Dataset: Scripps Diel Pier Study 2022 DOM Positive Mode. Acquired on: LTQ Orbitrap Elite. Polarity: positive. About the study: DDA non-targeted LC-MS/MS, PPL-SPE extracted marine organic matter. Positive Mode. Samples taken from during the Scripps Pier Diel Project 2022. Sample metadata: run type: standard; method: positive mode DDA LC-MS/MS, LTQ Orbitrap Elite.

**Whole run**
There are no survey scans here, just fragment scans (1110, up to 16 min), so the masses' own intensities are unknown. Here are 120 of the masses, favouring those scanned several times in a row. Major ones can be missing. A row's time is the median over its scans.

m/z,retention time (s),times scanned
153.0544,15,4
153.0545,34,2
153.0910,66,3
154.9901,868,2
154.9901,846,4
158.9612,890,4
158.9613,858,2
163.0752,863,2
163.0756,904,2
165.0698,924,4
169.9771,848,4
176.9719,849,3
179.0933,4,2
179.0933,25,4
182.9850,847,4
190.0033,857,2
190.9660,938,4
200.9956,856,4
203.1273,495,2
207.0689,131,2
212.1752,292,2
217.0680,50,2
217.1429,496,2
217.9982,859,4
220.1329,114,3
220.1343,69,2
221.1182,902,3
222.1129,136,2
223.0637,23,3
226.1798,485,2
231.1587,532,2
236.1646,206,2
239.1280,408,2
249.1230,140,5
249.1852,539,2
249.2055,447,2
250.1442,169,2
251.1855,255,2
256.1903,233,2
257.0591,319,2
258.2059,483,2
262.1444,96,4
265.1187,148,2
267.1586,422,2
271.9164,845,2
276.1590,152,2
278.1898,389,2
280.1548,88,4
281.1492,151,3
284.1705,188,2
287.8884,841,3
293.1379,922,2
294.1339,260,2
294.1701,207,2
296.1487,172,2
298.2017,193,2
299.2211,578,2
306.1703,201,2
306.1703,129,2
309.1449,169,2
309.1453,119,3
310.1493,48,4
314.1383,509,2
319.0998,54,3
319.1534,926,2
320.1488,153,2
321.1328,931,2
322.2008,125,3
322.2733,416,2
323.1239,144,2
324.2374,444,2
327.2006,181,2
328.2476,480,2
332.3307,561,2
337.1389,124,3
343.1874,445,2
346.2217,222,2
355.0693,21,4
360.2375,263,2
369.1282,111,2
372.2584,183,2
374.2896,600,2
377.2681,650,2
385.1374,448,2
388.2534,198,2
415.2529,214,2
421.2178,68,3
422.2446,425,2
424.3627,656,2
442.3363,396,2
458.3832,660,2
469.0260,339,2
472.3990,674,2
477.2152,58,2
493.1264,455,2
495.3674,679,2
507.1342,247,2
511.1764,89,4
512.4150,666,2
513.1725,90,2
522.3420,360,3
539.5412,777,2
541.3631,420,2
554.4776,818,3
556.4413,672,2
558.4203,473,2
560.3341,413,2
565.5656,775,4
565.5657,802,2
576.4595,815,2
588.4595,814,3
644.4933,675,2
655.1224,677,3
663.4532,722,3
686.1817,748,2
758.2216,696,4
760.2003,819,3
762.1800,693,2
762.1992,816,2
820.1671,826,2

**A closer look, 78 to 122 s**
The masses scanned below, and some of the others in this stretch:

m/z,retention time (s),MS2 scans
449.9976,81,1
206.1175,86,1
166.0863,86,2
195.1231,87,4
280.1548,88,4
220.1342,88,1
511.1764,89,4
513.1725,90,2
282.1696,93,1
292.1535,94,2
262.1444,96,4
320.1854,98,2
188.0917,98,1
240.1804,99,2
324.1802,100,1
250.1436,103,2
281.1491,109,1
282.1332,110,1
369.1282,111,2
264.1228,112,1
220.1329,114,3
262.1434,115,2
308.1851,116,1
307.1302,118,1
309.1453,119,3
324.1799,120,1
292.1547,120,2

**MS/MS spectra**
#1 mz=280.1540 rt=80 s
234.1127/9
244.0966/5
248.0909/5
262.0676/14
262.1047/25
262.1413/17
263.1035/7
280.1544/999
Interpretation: Ion formula probably C15H22NO4+. The call may need more than this one scan.

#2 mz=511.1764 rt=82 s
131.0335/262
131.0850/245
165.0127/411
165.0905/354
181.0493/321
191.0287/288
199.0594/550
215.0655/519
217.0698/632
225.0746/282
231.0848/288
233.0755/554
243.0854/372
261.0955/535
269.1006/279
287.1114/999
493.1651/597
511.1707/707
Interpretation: Precursor loses H2O to 493.1651. Ranked ion formulas (unconfirmed): C19H31N2O14+, score 0.85. If C19H31N2O14+: fragments: 493.1651 C19H29N2O13+, 287.1114 C13H19O7+, 269.1006 C13H17O6+, 261.0955 C11H17O7+, 243.0854 C11H15O6+, 233.0755 C8H13N2O6+, 231.0848 C10H15O6+, 225.0746 C11H13O5+, 217.0698 C9H13O6+, 215.0655 C8H11N2O5+, 199.0594 C9H11O5+, 191.0287 C5H7N2O6+, 181.0493 C9H9O4+, 165.0905 C10H13O2+, 165.0127 C3H5N2O6+, 131.0850 C10H11+, 131.0335 C5H7O4+.

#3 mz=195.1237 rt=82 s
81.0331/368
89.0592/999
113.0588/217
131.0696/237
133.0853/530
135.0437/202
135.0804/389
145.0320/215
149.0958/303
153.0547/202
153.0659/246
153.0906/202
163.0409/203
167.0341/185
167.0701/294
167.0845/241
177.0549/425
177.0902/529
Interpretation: Fragments with one fitting formula: 153.0906 C9H13O2+, 149.0958 C10H13O+, 135.0804 C9H11O+, 133.0853 C6H13O3+, 89.0592 C4H9O2+. Commonly read as 133.0853 (polyethylene glycol unit), 89.0592 (polyethylene glycol unit), though other structures fit.

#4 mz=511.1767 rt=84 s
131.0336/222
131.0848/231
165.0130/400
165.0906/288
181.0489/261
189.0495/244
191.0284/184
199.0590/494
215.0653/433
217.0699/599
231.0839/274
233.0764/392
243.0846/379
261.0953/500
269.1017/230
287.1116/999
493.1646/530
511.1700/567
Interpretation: Precursor loses H2O to 493.1646. Ranked ion formulas (unconfirmed): C19H31N2O14+, score 0.85. If C19H31N2O14+: fragments: 493.1646 C19H29N2O13+, 287.1116 C13H19O7+, 269.1017 C13H17O6+, 261.0953 C11H17O7+, 243.0846 C11H15O6+, 233.0764 C8H13N2O6+, 217.0699 C9H13O6+, 215.0653 C8H11N2O5+, 199.0590 C9H11O5+, 191.0284 C5H7N2O6+, 189.0495 C6H9N2O5+, 181.0489 C9H9O4+, 165.0906 C10H13O2+, 165.0130 C3H5N2O6+, 131.0848 C10H11+, 131.0336 C5H7O4+.

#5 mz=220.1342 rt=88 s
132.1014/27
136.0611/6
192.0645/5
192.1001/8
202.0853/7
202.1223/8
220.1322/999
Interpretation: Composition C13H18NO2+; not identified further.
Peak assignments:
  m/z 220.1322 C13H18NO2+ precursor
  m/z 202.1223 C13H16NO+ (loss of H2O)
  m/z 192.1001 C11H14NO2+ (loss of C2H4)
  m/z 132.1014 C6H14NO2+ (loss of C7H4)

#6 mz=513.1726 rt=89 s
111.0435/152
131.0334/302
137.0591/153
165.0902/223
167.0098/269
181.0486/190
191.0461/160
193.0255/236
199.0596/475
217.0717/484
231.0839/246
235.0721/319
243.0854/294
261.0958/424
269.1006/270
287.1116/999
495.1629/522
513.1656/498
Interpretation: Fragments with one fitting formula: 131.0334 C5H7O4+, 111.0435 C6H7O2+.

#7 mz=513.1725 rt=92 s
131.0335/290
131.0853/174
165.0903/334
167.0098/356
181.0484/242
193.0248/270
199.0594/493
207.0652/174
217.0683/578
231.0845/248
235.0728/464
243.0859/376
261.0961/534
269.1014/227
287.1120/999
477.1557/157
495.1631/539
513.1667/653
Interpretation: Fragments with one fitting formula: 131.0853 C10H11+, 131.0335 C5H7O4+.

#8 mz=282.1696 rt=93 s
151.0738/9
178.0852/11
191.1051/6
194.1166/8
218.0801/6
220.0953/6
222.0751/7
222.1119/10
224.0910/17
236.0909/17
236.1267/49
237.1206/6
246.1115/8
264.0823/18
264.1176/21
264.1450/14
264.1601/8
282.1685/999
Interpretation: Ion formula probably C15H24NO4+. Another ion of the same compound would help confirm this.
Peak assignments:
  m/z 282.1685 C15H24NO4+ precursor
  m/z 236.1267 C13H18NO3+ (loss of C2H6O)
  m/z 224.0910 C11H14NO4+ (loss of C4H10)
  m/z 222.1119 C12H16NO3+ (loss of C3H8O)
  m/z 220.0953 C12H14NO3+
  m/z 194.1166 C11H16NO2+ (loss of C4H8O2)
  m/z 191.1051 C12H15O2+ (loss of C3H9NO2)
  m/z 178.0852 C10H12NO2+
  m/z 151.0738 C9H11O2+

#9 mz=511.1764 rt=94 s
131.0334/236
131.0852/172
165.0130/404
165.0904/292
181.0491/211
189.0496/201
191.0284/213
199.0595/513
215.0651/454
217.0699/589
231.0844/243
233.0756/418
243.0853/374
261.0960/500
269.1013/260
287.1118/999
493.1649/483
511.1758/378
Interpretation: Precursor loses H2O to 493.1649. Ranked ion formulas (unconfirmed): C19H31N2O14+, score 0.85. If C19H31N2O14+: assigned ions: 493.1649 C19H29N2O13+, 287.1118 C13H19O7+, 269.1013 C13H17O6+, 261.0960 C11H17O7+, 243.0853 C11H15O6+, 233.0756 C8H13N2O6+, 231.0844 C10H15O6+, 217.0699 C9H13O6+, 215.0651 C8H11N2O5+, 199.0595 C9H11O5+, 191.0284 C5H7N2O6+, 189.0496 C6H9N2O5+, 181.0491 C9H9O4+, 165.0904 C10H13O2+, 165.0130 C3H5N2O6+, 131.0852 C10H11+, 131.0334 C5H7O4+.

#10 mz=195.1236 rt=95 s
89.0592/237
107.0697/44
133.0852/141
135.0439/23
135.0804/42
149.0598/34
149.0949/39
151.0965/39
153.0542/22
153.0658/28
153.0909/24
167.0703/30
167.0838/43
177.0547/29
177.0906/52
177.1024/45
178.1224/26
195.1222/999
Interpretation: Fragments with one fitting formula: 153.0909 C9H13O2+, 135.0804 C9H11O+, 133.0852 C6H13O3+, 107.0697 C4H11O3+, 89.0592 C4H9O2+. Commonly read as 133.0852 (polyethylene glycol unit), 89.0592 (polyethylene glycol unit), though other structures fit.

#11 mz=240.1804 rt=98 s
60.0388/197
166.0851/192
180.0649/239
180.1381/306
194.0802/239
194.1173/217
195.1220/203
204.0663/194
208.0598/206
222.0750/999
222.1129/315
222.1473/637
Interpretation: Ion formula probably C10H26NO5+. A better scan would help confirm this.

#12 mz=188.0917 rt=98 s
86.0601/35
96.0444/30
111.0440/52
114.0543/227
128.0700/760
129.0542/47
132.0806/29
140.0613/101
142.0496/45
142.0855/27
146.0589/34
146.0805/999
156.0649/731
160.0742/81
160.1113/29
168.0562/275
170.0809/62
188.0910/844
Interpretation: Composition C8H14NO4+; not identified further.
Peak assignments:
  m/z 188.0910 C8H14NO4+ precursor
  m/z 170.0809 C8H12NO3+ (loss of H2O)
  m/z 156.0649 C7H10NO3+ (loss of CH4O)
  m/z 146.0805 C6H12NO3+ (loss of C2H2O)
  m/z 142.0496 C6H8NO3+ (loss of C2H6O)
  m/z 129.0542 C6H9O3+ (loss of C2H5NO)
  m/z 128.0700 C6H10NO2+ (loss of C2H4O2)
  m/z 114.0543 C5H8NO2+ (loss of C3H6O2)
  m/z 111.0440 C6H7O2+ (loss of C2H7NO2)

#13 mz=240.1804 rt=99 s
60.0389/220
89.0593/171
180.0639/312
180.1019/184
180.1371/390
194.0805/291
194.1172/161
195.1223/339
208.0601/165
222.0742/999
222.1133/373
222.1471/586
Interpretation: Ion formula probably C10H26NO5+. A better scan would help confirm this.

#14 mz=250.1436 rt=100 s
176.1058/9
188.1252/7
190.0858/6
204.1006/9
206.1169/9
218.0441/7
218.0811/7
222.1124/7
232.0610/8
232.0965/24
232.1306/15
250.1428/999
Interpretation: Ion formula probably C14H20NO3+. The call may need more than this one scan.

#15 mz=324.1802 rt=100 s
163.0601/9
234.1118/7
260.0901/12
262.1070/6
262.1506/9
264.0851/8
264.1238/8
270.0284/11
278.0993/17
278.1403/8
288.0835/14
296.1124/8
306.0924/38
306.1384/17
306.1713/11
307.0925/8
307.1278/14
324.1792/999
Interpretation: Ion formula probably C17H26NO5+. The call may need more than this one scan.

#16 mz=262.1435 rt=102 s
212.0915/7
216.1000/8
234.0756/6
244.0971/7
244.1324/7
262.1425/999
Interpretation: C15H20NO3+; most likely C15H19NO3 as [M+H]+. No structure assigned.

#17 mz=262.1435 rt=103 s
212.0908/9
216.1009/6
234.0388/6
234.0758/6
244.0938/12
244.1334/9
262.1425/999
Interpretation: Composition C15H20NO3+; not identified further. A better scan would help confirm this.

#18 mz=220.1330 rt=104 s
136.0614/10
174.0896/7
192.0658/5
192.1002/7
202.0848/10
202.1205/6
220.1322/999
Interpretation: Composition C13H18NO2+; not identified further. A better scan would help confirm this.

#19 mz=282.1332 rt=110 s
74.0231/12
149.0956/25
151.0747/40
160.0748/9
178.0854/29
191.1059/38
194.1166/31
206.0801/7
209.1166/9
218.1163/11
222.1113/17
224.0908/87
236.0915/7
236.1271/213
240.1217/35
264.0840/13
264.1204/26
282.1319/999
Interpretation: C14H20NO5+; most likely C14H19NO5 as [M+H]+. No structure assigned. Likely class: Carboxylic acids and derivatives.
Peak assignments:
  m/z 282.1319 C14H20NO5+ precursor
  m/z 240.1217 C12H18NO4+ (loss of C2H2O)
  m/z 236.1271 C13H18NO3+ (loss of CH2O2)
  m/z 224.0908 C11H14NO4+ (loss of C3H6O)
  m/z 222.1113 C12H16NO3+ (loss of C2H4O2)
  m/z 218.1163 C13H16NO2+ (loss of CH2O2 + H2O)
  m/z 209.1166 C12H17O3+ (loss of C2H3NO2)
  m/z 194.1166 C11H16NO2+ (loss of C3H4O3)
  m/z 191.1059 C12H15O2+ (loss of C2H5NO3)
  m/z 178.0854 C10H12NO2+
  m/z 160.0748 C10H10NO+
  m/z 151.0747 C9H11O2+
  m/z 149.0956 C10H13O+
  m/z 74.0231 C2H4NO2+

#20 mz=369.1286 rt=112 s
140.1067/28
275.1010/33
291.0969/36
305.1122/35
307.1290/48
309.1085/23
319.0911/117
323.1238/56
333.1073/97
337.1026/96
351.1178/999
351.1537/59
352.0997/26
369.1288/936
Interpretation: C16H21N2O8+; most likely C16H20N2O8 as [M+H]+. No structure assigned. Likely class: Carboxylic acids and derivatives.
Peak assignments:
  m/z 369.1288 C16H21N2O8+ precursor
  m/z 351.1178 C16H19N2O7+ (loss of H2O)
  m/z 337.1026 C15H17N2O7+ (loss of CH4O)
  m/z 333.1073 C16H17N2O6+ (loss of 2 H2O)
  m/z 319.0911 C15H15N2O6+

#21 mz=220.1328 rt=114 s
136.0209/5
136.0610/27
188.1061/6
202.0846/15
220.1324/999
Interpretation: Ion formula probably C13H18NO2+.

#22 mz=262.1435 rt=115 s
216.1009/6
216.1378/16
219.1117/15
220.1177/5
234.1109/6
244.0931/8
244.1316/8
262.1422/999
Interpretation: C15H20NO3+; most likely C15H19NO3 as [M+H]+. No structure assigned.
Peak assignments:
  m/z 262.1422 C15H20NO3+ precursor
  m/z 244.1316 C15H18NO2+ (loss of H2O)
  m/z 234.1109 C13H16NO3+ (loss of C2H4)
  m/z 216.1378 C14H18NO+ (loss of CH2O2)
  m/z 216.1009 C13H14NO2+ (loss of C2H6O)
Chance of each structure for C15H19NO3 [M+H]+:
  Ximoprofen, CC(C(=O)O)c1ccc(C2CCCC(=NO)C2)cc1, p=0.10
  not listed, p=0.90

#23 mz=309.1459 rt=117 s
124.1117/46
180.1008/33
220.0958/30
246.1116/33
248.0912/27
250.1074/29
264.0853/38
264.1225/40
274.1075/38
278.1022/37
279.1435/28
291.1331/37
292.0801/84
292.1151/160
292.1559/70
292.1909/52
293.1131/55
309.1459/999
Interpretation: Precursor loses CH5N to 278.1022, H2O + NH3 to 274.1075, CH3NO to 264.1225. Fragments with one fitting formula: 124.1117 C8H14N+.

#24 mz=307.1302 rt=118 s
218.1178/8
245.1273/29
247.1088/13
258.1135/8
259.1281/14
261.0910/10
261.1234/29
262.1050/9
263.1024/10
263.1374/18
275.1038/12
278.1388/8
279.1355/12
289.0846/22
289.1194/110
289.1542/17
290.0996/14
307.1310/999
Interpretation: Precursor loses H2O to 289.1194, CO to 279.1355, CH2O2 to 261.1234, C2H4O2 to 247.1088. Ranked ion formulas (unconfirmed): C13H24O6P+, score 0.61. Top candidate: [M+H]+ of C13H23O6P. If C13H24O6P+: assigned product ions: 289.1194 C13H22O5P+, 279.1355 C12H24O5P+, 275.1038 C12H20O5P+, 263.1024 C11H20O5P+, 261.1234 C12H22O4P+, 247.1088 C11H20O4P+.

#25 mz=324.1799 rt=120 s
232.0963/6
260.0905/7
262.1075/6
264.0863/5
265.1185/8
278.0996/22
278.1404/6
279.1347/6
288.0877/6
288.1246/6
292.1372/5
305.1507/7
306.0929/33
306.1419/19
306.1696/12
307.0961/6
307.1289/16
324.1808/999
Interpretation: Ion formula probably C17H26NO5+. The call may need more than this one scan.

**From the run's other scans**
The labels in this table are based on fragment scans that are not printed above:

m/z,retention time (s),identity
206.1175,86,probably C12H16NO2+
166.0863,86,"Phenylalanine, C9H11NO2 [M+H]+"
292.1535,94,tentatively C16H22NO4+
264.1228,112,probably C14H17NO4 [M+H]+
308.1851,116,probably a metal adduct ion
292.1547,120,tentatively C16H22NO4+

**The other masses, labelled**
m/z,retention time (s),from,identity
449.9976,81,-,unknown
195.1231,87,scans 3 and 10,unknown
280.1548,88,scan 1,tentatively C15H22NO4+
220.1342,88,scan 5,C13H18NO2+
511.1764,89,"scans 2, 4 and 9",unknown
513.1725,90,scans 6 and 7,unknown
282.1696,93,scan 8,tentatively C15H24NO4+
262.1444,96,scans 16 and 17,probably C15H19NO3 [M+H]+
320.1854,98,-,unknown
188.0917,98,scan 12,C8H14NO4+
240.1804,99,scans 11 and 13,tentatively C10H26NO5+
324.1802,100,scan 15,tentatively C17H26NO5+
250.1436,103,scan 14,tentatively C14H20NO3+
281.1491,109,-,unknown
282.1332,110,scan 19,probably C14H19NO5 [M+H]+
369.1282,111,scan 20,probably C16H20N2O8 [M+H]+
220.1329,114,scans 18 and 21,probably C13H18NO2+
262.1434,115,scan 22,probably C15H19NO3 [M+H]+
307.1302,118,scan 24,unknown
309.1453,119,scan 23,unknown
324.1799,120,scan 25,tentatively C17H26NO5+